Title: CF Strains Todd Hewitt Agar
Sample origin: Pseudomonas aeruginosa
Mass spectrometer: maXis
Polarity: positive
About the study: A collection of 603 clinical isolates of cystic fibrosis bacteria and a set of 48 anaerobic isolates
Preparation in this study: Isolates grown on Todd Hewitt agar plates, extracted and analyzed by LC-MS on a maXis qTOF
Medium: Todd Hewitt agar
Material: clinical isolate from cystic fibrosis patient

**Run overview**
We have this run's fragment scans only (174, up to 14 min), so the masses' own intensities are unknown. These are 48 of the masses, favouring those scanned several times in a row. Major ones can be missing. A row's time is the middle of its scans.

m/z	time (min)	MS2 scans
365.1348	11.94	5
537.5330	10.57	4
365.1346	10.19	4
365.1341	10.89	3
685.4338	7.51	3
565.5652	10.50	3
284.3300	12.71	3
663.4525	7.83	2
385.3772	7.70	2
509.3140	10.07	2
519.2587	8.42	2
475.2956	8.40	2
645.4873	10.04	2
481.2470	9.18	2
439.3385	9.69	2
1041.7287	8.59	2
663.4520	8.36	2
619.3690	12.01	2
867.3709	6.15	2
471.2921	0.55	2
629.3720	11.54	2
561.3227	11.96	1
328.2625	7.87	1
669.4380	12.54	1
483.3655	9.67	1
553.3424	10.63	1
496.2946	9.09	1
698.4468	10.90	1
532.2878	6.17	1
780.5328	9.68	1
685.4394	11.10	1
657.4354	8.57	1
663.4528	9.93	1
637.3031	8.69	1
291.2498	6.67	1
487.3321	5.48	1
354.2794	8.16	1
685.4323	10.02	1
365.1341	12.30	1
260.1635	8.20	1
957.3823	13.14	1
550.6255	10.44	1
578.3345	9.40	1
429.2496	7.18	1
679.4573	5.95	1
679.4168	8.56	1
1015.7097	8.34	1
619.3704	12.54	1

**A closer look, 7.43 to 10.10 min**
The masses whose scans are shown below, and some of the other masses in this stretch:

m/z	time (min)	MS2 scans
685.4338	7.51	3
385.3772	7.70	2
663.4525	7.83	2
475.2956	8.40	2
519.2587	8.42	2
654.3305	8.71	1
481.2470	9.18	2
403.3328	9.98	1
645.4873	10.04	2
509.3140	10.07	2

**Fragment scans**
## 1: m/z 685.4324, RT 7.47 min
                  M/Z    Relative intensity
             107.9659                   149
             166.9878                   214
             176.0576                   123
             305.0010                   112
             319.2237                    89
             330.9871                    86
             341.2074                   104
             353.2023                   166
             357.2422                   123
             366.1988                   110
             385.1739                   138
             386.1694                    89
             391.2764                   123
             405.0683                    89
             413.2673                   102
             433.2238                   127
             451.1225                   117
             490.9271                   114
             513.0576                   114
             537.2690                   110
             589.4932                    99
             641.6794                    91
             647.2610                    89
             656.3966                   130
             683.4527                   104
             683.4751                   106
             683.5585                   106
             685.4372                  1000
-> Ion formula probably C42H63NaO4P+. Another ion of the same compound would help confirm this.

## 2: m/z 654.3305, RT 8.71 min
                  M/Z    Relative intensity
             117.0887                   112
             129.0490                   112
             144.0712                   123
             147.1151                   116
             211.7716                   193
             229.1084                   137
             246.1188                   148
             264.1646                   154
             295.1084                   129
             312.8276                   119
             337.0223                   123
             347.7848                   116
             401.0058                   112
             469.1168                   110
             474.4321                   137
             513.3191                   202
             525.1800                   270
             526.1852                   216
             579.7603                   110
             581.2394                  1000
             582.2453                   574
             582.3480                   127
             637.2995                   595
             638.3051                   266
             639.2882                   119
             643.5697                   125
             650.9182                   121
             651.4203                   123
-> Ion formula probably C33H54NO8P2+. This spectrum alone may not be enough to confirm it. Confidence 0.66.
Fragment ions: 637.2995: C33H51O8P2+; 582.3480: C31H54NO5P2+; 581.2394: C29H43O8P2+; 525.1800: C25H35O8P2+; 469.1168: C21H27O8P2+; 147.1151: C11H15+
Possible structures for C33H50O8P2 [M+NH4]+ (probability): 0.34 CC(C)(C)c1ccc(OP2(=O)OCC3(CO2)COP(=O)(Oc2ccc(C(C)(C)C)cc2C(C)(C)C)OC3)c(C(C)(C)C)c1; 0.66 none of these

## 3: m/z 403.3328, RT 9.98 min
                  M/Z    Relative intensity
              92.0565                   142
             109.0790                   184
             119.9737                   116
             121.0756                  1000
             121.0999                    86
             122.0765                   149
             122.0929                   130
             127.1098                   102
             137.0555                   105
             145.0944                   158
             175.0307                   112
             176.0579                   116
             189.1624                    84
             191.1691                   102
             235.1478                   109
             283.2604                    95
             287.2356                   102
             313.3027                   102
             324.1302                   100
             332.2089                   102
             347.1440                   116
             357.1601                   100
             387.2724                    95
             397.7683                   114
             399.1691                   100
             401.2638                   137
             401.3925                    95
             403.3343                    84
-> Ion formula probably C25H43N2O2+.

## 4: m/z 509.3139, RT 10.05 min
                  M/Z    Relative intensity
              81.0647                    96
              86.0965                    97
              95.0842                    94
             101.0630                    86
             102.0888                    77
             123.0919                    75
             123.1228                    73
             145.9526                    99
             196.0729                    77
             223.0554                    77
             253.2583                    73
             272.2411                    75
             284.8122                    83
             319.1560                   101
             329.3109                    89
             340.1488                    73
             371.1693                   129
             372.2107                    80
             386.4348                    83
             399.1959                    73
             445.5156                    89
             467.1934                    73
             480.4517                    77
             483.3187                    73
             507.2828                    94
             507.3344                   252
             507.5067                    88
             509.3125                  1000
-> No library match. No confident formula. By mass alone: 123.0919 C7H11N2+, 86.0965 C5H12N+. Possible markers: 86.0965 (leucine or isoleucine immonium).

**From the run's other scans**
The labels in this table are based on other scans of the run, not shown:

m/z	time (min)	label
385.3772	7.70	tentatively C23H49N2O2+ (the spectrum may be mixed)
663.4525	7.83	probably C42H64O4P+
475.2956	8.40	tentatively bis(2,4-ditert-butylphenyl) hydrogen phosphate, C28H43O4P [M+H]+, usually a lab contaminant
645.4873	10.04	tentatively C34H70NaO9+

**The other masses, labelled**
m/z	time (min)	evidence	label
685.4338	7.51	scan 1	tentatively C42H63NaO4P+
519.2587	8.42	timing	probably [M+2Na-H]+ of the molecule that gives 475.2956 (C28H43O4P), usually a lab contaminant
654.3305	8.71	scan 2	tentatively C33H54NO8P2+
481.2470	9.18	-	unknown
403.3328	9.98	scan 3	tentatively C25H43N2O2+
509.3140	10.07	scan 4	unknown

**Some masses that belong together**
- At 8.40 min, 2 masses probably come from one molecule, tentatively bis(2,4-ditert-butylphenyl) hydrogen phosphate (C28H43O4P), usually a lab contaminant: 475.2956 [M+H]+ and 519.2587 [M+2Na-H]+.